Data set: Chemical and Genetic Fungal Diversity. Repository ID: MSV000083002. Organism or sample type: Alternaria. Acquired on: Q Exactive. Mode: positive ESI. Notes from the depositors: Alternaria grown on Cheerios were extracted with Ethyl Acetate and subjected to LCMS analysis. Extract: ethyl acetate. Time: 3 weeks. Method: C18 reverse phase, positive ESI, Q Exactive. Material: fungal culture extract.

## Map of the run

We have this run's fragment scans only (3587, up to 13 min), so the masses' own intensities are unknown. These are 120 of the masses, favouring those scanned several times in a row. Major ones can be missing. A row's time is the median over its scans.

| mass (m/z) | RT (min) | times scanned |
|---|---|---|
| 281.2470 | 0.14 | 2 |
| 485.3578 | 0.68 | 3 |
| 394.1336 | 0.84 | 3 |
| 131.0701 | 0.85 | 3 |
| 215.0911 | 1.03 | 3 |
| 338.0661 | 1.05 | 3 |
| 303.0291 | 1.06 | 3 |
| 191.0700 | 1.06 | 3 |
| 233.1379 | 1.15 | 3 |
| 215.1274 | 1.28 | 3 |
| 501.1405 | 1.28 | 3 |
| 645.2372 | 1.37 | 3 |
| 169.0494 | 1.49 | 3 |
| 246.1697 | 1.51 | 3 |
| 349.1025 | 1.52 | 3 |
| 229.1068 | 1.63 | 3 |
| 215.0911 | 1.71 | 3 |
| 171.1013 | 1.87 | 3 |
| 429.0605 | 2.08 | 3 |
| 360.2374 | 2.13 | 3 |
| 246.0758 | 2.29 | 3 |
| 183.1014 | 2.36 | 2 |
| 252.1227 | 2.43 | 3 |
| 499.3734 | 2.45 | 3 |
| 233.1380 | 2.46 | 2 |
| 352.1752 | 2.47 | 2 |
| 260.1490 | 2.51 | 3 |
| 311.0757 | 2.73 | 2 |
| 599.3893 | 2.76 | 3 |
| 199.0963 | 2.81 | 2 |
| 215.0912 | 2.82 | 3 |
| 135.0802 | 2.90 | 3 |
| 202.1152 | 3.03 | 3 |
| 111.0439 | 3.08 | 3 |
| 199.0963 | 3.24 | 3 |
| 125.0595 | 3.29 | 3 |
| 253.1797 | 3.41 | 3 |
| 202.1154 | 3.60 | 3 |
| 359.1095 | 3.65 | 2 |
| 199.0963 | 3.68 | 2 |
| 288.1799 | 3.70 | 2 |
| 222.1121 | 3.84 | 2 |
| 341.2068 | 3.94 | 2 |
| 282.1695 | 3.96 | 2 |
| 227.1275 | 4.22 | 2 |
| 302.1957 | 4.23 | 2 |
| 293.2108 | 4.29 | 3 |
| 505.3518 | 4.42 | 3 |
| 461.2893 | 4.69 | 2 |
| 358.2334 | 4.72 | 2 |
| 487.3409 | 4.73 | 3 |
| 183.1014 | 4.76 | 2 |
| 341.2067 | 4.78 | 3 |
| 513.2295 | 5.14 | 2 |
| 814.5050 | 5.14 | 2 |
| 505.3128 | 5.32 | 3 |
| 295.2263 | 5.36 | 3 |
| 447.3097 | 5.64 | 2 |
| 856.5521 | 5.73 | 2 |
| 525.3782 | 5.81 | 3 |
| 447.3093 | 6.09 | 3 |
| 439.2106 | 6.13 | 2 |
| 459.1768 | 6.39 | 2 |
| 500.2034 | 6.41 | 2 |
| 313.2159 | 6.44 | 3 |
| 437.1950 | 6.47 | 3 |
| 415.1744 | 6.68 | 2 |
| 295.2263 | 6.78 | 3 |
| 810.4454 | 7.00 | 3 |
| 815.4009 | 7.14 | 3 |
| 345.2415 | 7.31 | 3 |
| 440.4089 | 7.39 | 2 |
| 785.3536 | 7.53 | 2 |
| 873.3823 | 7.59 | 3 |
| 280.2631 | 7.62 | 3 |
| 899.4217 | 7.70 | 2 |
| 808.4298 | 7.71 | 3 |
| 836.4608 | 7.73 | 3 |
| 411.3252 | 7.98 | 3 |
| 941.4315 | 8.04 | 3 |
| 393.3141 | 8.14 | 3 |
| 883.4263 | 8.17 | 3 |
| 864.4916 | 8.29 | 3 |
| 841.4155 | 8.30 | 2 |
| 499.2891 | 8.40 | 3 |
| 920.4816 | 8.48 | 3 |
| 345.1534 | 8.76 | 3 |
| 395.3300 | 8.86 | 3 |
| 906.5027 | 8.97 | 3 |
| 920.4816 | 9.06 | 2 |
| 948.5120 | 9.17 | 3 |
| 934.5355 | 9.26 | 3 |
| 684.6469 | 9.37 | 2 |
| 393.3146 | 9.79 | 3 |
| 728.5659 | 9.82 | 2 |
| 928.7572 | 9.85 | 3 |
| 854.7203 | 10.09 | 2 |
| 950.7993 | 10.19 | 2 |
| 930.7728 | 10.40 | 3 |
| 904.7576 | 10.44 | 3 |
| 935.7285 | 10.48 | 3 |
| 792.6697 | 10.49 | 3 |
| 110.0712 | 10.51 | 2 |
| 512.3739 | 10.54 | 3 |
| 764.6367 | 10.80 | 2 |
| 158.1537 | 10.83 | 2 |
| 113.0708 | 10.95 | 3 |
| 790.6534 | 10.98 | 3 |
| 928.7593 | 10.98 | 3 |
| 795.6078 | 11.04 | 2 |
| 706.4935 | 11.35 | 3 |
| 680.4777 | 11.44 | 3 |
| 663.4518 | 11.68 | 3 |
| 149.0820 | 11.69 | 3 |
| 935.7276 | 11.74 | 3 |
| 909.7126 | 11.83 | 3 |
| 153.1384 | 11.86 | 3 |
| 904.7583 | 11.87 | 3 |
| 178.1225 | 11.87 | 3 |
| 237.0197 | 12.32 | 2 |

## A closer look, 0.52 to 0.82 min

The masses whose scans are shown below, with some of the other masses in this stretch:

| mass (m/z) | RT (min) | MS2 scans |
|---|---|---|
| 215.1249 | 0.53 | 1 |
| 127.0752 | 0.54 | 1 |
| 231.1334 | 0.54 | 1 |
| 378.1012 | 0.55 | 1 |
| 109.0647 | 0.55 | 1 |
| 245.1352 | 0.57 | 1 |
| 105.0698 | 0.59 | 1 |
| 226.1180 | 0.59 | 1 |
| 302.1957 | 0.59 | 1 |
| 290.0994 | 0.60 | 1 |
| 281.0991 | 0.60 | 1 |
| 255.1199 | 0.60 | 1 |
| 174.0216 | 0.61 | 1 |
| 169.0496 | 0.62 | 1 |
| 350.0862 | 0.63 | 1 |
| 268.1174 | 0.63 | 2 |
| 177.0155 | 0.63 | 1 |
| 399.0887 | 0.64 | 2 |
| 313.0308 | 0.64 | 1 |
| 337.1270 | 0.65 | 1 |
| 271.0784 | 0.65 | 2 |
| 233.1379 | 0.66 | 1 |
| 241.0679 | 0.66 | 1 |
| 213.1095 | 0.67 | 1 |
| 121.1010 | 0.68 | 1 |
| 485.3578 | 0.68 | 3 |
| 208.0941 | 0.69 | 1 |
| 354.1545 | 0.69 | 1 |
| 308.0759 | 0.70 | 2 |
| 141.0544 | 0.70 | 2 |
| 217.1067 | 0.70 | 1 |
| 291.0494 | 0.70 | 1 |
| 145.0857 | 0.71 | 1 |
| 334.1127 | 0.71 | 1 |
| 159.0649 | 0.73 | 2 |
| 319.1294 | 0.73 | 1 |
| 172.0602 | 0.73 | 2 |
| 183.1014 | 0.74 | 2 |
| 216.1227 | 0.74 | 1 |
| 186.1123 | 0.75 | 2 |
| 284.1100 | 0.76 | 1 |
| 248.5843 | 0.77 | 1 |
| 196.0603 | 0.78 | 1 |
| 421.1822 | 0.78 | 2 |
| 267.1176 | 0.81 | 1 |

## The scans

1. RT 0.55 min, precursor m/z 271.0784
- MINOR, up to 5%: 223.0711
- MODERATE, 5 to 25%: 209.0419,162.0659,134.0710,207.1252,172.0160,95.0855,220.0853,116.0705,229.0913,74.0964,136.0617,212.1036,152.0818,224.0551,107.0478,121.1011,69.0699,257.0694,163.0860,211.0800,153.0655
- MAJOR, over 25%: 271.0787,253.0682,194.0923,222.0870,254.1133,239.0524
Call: Tentative composition C10H16NaO7+.

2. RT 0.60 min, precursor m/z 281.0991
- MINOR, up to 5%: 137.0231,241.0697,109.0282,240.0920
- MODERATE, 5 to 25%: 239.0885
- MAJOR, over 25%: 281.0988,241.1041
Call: Tentative composition C12H18NaO6+. Confidence 0.51.
Peak assignments:
281.0988 C12H18NaO6+ precursor
239.0885 C10H16NaO5+ (C2H2O lost)
137.0231 C7H5O3+
109.0282 C6H5O2+

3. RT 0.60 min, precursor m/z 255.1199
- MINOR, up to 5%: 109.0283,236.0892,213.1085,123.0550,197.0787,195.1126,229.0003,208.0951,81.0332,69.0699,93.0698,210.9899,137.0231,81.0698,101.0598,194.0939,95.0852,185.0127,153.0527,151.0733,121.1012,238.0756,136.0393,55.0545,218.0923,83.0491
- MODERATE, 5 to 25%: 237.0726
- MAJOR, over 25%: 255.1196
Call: The ion is C11H20NaO5+. Another ion of the same compound would help confirm this.

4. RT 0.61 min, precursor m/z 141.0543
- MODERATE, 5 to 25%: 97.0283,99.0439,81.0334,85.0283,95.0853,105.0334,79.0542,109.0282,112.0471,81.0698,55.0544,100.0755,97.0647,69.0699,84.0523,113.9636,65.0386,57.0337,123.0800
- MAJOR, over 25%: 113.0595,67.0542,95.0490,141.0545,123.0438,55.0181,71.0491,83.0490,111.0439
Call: The ion is C7H9O3+. Confidence 0.99.
Peak assignments:
141.0545 C7H9O3+ precursor
123.0438 C7H7O2+ (H2O lost)
113.0595 C6H9O2+ (CO lost)
111.0439 C6H7O2+ (CH2O lost)
109.0282 C6H5O2+ (CH4O lost)
105.0334 C7H5O+ (2 H2O lost)
99.0439 C5H7O2+ (C2H2O lost)
97.0647 C6H9O+ (CO2 lost)
97.0283 C5H5O2+ (C2H4O lost)
95.0490 C6H7O+ (CH2O2 lost)
85.0283 C4H5O2+ (C3H4O lost)
83.0490 C5H7O+ (C2H2O2 lost)
81.0334 C5H5O+ (C2H4O2 lost)
79.0542 C6H7+ (CH2O3 lost)
71.0491 C4H7O+ (C3H2O2 lost)
69.0699 C5H9+ (C2O3 lost)
67.0542 C5H7+ (C2H2O3 lost)
65.0386 C5H5+ (C2H4O3 lost)
57.0337 C3H5O+ (C4H4O2 lost)
55.0544 C4H7+ (C3H2O3 lost)
55.0181 C3H3O+ (C4H6O2 lost)

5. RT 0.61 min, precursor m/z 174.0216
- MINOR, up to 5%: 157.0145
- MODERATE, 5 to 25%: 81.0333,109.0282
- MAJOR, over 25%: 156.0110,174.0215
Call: Tentative composition C6H8NO3S+. Confidence 0.64.
Peak assignments:
174.0215 C6H8NO3S+ precursor
156.0110 C6H6NO2S+ (H2O lost)
109.0282 C6H5O2+ (H3NOS lost)
81.0333 C5H5O+ (CH3NO2S lost)
Possible structures for C6H7NO3S [M+H]+ (probability):
2-(1-hydroxyethyl)-1,3-thiazole-4-carboxylic acid, CC(O)c1nc(C(=O)O)cs1, p=13%
something else, p=87%

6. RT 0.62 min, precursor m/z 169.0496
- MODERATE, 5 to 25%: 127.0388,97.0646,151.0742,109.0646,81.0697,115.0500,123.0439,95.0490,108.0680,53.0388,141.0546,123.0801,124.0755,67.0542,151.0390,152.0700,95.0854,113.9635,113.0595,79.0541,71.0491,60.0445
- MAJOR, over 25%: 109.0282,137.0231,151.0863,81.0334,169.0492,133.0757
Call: The ion is C8H9O4+. Confidence 1.00.
Peak assignments:
169.0492 C8H9O4+ precursor
151.0390 C8H7O3+ (H2O lost)
141.0546 C7H9O3+ (CO lost)
137.0231 C7H5O3+ (CH4O lost)
127.0388 C6H7O3+ (C2H2O lost)
123.0439 C7H7O2+ (CH2O2 lost)
113.0595 C6H9O2+ (C2O2 lost)
109.0282 C6H5O2+ (C2H4O2 lost)
97.0646 C6H9O+ (C2O3 lost)
95.0490 C6H7O+ (C2H2O3 lost)
81.0697 C6H9+ (C2O4 lost)
81.0334 C5H5O+ (C3H4O3 lost)
79.0541 C6H7+ (C2H2O4 lost)
71.0491 C4H7O+ (C4H2O3 lost)
67.0542 C5H7+
53.0388 C4H5+

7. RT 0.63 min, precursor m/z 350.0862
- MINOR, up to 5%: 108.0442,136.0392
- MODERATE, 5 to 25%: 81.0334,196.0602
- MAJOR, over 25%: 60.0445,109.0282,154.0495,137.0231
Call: Tentative composition C16H16NO8+. Confidence 0.51.
Peak assignments:
196.0602 C9H10NO4+
154.0495 C7H8NO3+
137.0231 C7H5O3+
136.0392 C7H6NO2+
109.0282 C6H5O2+
108.0442 C6H6NO+
81.0334 C5H5O+
60.0445 C2H6NO+

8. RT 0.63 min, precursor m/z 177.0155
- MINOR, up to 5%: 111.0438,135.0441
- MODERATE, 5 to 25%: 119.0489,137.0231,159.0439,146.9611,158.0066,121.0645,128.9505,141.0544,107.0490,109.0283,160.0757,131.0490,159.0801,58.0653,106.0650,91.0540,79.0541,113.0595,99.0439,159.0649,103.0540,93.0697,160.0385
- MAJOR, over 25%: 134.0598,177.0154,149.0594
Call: Tentative composition C7H6NaO4+. Much of the strong signal is not assigned to this ion.

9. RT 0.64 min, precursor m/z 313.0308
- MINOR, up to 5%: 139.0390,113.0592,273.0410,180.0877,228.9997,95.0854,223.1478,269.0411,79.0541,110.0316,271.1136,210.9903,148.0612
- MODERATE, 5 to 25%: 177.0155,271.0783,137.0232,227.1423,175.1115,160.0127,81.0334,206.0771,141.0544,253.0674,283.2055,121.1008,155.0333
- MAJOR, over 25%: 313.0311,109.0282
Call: Tentative composition C14H10NaO7+. A better scan would help confirm this. Confidence 0.72.
Peak assignments:
313.0311 C14H10NaO7+ precursor
269.0411 C13H10NaO5+ (CO2 lost)
177.0155 C7H6NaO4+
160.0127 C7H5NaO3+•
155.0333 C7H7O4+
139.0390 C7H7O3+
137.0232 C7H5O3+
109.0282 C6H5O2+
81.0334 C5H5O+
79.0541 C6H7+

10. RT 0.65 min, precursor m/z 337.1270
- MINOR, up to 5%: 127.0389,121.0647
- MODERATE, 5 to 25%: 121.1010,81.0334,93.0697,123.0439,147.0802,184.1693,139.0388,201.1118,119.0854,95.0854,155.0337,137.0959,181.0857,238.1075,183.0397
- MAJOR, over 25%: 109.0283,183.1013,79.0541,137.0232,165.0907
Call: Tentative composition C17H21O7+. Confidence 0.56.
Peak assignments:
201.1118 C10H17O4+
183.1013 C10H15O3+
181.0857 C10H13O3+
165.0907 C10H13O2+
155.0337 C7H7O4+
147.0802 C10H11O+
139.0388 C7H7O3+
137.0959 C9H13O+
137.0232 C7H5O3+
127.0389 C6H7O3+
123.0439 C7H7O2+
121.0647 C8H9O+
119.0854 C9H11+
109.0283 C6H5O2+
95.0854 C7H11+
93.0697 C7H9+
81.0334 C5H5O+
79.0541 C6H7+

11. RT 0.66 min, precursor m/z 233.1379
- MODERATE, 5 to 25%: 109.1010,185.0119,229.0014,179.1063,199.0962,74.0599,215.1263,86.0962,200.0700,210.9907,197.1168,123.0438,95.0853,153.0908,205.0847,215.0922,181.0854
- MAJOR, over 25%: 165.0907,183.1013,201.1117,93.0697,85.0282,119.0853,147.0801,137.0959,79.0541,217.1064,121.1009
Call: Best formula C11H20O5 as [M+H]+; not identified further.
Peak assignments:
217.1064 C10H17O5+ (CH4 lost)
201.1117 C10H17O4+ (CH4O lost)
199.0962 C10H15O4+
197.1168 C11H17O3+ (2 H2O lost)
183.1013 C10H15O3+
181.0854 C10H13O3+
179.1063 C11H15O2+ (3 H2O lost)
165.0907 C10H13O2+
153.0908 C9H13O2+
147.0801 C10H11O+
137.0959 C9H13O+
123.0438 C7H7O2+
119.0853 C9H11+
109.1010 C8H13+
95.0853 C7H11+
93.0697 C7H9+
85.0282 C4H5O2+
79.0541 C6H7+

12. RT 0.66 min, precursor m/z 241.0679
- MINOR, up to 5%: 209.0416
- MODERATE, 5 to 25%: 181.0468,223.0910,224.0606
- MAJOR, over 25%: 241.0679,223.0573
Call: Ion C9H14NaO6+, likely [M+Na]+ of C9H14O6; structure open. Confidence 0.98.
Peak assignments:
241.0679 C9H14NaO6+ precursor
223.0573 C9H12NaO5+ (H2O lost)
209.0416 C8H10NaO5+ (CH4O lost)
181.0468 C7H10NaO4+ (C2H4O2 lost)

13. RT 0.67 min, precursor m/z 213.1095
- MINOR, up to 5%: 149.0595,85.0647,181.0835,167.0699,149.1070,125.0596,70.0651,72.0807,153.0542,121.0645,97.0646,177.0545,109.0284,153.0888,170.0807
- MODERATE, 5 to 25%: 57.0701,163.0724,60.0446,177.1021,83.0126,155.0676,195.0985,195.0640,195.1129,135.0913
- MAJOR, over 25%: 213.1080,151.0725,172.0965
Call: Tentative composition C9H18NaO4+. Another ion of the same compound would help confirm this. Confidence 0.69.
Peak assignments:
213.1080 C9H18NaO4+ precursor
195.0985 C9H16NaO3+ (H2O lost)
181.0835 C8H14NaO3+ (CH4O lost)
155.0676 C6H12NaO3+ (C3H6O lost)
153.0888 C7H14NaO2+ (C2H4O2 lost)
151.0725 C7H12NaO2+ (C2H6O2 lost)
125.0596 C7H9O2+
121.0645 C8H9O+
97.0646 C6H9O+
85.0647 C5H9O+
83.0126 C4H3O2+
57.0701 C4H9+

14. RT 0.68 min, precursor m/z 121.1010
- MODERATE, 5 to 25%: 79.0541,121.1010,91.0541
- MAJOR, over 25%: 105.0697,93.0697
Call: The ion is C9H13+. Confidence 1.00. Class: Benzene and substituted derivatives.
Peak assignments:
105.0697 C8H9+ (CH4 lost)
93.0697 C7H9+ (C2H4 lost)
91.0541 C7H7+ (C2H6 lost)
79.0541 C6H7+ (C3H6 lost)

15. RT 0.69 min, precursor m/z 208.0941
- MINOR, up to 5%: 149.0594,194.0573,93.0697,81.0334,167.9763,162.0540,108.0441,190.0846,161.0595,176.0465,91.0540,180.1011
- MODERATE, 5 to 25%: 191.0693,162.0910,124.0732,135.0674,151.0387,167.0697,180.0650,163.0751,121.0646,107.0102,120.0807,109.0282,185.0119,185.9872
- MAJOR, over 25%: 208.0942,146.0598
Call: The ion is C9H15NNaO3+. Another ion of the same compound would help confirm this.

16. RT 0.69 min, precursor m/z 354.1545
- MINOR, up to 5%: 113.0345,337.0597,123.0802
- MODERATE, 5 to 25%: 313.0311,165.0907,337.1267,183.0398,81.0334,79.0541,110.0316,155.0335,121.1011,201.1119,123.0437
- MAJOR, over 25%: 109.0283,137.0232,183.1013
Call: Ion C17H24NO7+, likely [M+NH4]+ of C17H20O7; structure open. Confidence 0.97.
Peak assignments:
337.1267 C17H21O7+ (NH3 lost)
201.1119 C10H17O4+
183.1013 C10H15O3+
165.0907 C10H13O2+
155.0335 C7H7O4+
137.0232 C7H5O3+
123.0802 C8H11O+
123.0437 C7H7O2+
109.0283 C6H5O2+
81.0334 C5H5O+
79.0541 C6H7+

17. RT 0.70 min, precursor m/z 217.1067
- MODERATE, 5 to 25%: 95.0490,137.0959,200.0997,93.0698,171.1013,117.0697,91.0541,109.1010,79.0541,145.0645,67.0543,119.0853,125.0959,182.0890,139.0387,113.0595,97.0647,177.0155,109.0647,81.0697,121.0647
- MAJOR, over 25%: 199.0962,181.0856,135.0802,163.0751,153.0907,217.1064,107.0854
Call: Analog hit: Alyxialactone | CC1C(O)CC2C(CO)C(=O)OCC12 | [M+H]+ | delta +15.9949 | +O. Likely C10H16O5, observed as [M+H]+. The link is tentative.
Peak assignments:
217.1064 C10H17O5+ precursor
199.0962 C10H15O4+ (H2O lost)
181.0856 C10H13O3+ (2 H2O lost)
163.0751 C10H11O2+ (3 H2O lost)
153.0907 C9H13O2+ (CH2O2 + H2O lost)
145.0645 C10H9O+
137.0959 C9H13O+ (CH4O4 lost)
135.0802 C9H11O+
125.0959 C8H13O+ (C2H4O4 lost)
121.0647 C8H9O+
119.0853 C9H11+
117.0697 C9H9+
109.1010 C8H13+
109.0647 C7H9O+
107.0854 C8H11+
97.0647 C6H9O+
95.0490 C6H7O+
93.0698 C7H9+
91.0541 C7H7+
81.0697 C6H9+
79.0541 C6H7+

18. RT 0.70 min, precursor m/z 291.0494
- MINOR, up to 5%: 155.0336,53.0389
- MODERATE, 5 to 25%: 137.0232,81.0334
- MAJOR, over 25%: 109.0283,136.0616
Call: Ion C14H11O7+, likely [M+H]+ of C14H10O7; structure open. Confidence 0.71.
Peak assignments:
155.0336 C7H7O4+
137.0232 C7H5O3+
109.0283 C6H5O2+
81.0334 C5H5O+
53.0389 C4H5+

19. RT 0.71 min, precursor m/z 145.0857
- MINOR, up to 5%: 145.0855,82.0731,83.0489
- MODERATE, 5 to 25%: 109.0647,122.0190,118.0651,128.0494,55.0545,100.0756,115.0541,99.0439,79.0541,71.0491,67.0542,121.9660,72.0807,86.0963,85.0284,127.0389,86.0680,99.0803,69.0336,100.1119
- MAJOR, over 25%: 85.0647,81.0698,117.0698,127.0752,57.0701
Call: Ion C7H13O3+, likely [M+H]+ of C7H12O3; structure open. Confidence 0.93.
Peak assignments:
145.0855 C7H13O3+ precursor
127.0752 C7H11O2+ (H2O lost)
109.0647 C7H9O+ (2 H2O lost)
99.0803 C6H11O+ (CH2O2 lost)
99.0439 C5H7O2+ (C2H6O lost)
85.0647 C5H9O+ (C2H4O2 lost)
85.0284 C4H5O2+ (C3H8O lost)
83.0489 C5H7O+ (C2H6O2 lost)
81.0698 C6H9+ (CH2O2 + H2O lost)
79.0541 C6H7+
71.0491 C4H7O+ (C3H6O2 lost)
69.0336 C4H5O+ (C3H8O2 lost)
67.0542 C5H7+ (C2H6O3 lost)
57.0701 C4H9+ (C3H4O3 lost)
55.0545 C4H7+ (C3H6O3 lost)

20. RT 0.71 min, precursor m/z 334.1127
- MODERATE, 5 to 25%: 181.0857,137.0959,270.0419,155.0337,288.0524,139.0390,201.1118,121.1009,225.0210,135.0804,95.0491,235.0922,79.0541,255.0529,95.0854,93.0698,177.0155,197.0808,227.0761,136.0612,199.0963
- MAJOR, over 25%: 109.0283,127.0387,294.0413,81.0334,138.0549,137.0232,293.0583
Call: Tentative composition C13H20NO9+. Confidence 0.74.
Peak assignments:
227.0761 C7H15O8+
201.1118 C10H17O4+
199.0963 C10H15O4+
197.0808 C10H13O4+
181.0857 C10H13O3+
155.0337 C7H7O4+
139.0390 C7H7O3+
138.0549 C7H8NO2+
137.0959 C9H13O+
137.0232 C7H5O3+
136.0612 C4H10NO4+
135.0804 C9H11O+
127.0387 C6H7O3+
109.0283 C6H5O2+
95.0854 C7H11+
95.0491 C6H7O+
93.0698 C7H9+
81.0334 C5H5O+
79.0541 C6H7+

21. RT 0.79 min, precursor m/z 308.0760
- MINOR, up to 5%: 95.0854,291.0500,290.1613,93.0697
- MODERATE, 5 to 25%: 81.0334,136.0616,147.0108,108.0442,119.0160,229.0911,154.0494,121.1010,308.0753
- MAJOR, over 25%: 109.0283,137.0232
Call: Appears at about the same time as scan 18, and together they fit one molecule, C14H10O7, as [M+H]+ there and [M+NH4]+ here. The ion is then C14H14NO7+.
Peak assignments:
308.0753 C14H14NO7+ precursor
291.0500 C14H11O7+ (NH3 lost)
154.0494 C7H8NO3+
137.0232 C7H5O3+
109.0283 C6H5O2+
108.0442 C6H6NO+
93.0697 C7H9+
81.0334 C5H5O+

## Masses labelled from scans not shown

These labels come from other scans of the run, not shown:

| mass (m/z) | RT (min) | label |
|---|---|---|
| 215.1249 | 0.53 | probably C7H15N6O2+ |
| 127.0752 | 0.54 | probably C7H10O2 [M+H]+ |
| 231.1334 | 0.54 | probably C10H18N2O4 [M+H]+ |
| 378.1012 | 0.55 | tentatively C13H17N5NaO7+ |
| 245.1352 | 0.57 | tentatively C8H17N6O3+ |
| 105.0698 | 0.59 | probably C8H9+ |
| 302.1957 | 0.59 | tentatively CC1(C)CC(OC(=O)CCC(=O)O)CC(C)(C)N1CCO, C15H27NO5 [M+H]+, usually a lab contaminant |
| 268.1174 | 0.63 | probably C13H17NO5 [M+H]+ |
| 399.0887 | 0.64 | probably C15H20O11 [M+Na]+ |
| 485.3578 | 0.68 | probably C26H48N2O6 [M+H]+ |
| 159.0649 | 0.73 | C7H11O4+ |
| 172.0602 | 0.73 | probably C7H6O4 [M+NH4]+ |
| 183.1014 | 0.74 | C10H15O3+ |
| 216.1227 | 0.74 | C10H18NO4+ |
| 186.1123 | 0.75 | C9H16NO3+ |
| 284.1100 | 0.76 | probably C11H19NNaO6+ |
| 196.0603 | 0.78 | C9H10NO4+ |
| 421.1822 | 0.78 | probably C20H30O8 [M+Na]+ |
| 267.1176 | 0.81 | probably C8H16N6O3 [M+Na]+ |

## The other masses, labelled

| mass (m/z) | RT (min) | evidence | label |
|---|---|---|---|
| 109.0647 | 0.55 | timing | probably [M+H-H2O]+ of the molecule that gives 127.0752 (C7H10O2) |
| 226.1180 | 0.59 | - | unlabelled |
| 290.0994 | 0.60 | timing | probably [M+Na]+ of the molecule that gives 268.1174 (C13H17NO5) |
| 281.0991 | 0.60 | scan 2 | tentatively C12H18NaO6+ |
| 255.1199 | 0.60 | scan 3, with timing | probably [M+Na]+ of the molecule that gives 233.1379 (C11H20O5) |
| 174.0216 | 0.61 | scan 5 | tentatively C6H8NO3S+ |
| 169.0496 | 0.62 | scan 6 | C8H9O4+ |
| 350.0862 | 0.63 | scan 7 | tentatively C16H16NO8+ |
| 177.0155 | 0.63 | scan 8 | tentatively C7H6NaO4+ (the spectrum may be mixed) |
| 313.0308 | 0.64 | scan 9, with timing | probably [M+Na]+ of the molecule that gives 291.0494 (C14H10O7) |
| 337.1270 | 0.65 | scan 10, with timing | probably [M+H]+ of the molecule that gives 354.1545 (C17H20O7) |
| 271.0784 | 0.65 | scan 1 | tentatively C10H16NaO7+ |
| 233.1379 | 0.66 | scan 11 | probably C11H20O5 [M+H]+ |
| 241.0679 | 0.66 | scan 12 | probably C9H14O6 [M+Na]+ |
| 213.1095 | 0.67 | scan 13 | tentatively C9H18NaO4+ |
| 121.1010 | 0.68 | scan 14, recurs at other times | C9H13+ (perhaps background, or a peak's tail) |
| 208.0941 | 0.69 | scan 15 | probably C9H15NNaO3+ |
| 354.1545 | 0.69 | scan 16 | probably C17H20O7 [M+NH4]+ |
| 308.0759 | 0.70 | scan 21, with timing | probably [M+NH4]+ of the molecule that gives 291.0494 (C14H10O7) |
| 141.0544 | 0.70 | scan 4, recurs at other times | C7H9O3+ (perhaps background, or a peak's tail) |
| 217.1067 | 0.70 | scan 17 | probably C10H16O5 [M+H]+ |
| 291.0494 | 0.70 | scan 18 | probably C14H10O7 [M+H]+ |
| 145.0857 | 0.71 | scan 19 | probably C7H12O3 [M+H]+ |
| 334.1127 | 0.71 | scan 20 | tentatively C13H20NO9+ |
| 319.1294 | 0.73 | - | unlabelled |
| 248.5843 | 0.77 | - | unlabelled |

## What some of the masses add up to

- At 0.54 min, 2 masses probably come from one molecule, C7H10O2: 127.0752 [M+H]+ and 109.0647 [M+H-H2O]+.
- At 0.63 min, 2 masses probably come from one molecule, C13H17NO5: 268.1174 [M+H]+ and 290.0994 [M+Na]+.
- At 0.66 min, 2 masses probably come from one molecule, C11H20O5: 233.1379 [M+H]+ and 255.1199 [M+Na]+.
- At 0.69 min, 2 masses probably come from one molecule, C17H20O7: 354.1545 [M+NH4]+ and 337.1270 [M+H]+.
- At 0.70 min, 3 masses probably come from one molecule, C14H10O7: 291.0494 [M+H]+, 313.0308 [M+Na]+ and 308.0759 [M+NH4]+.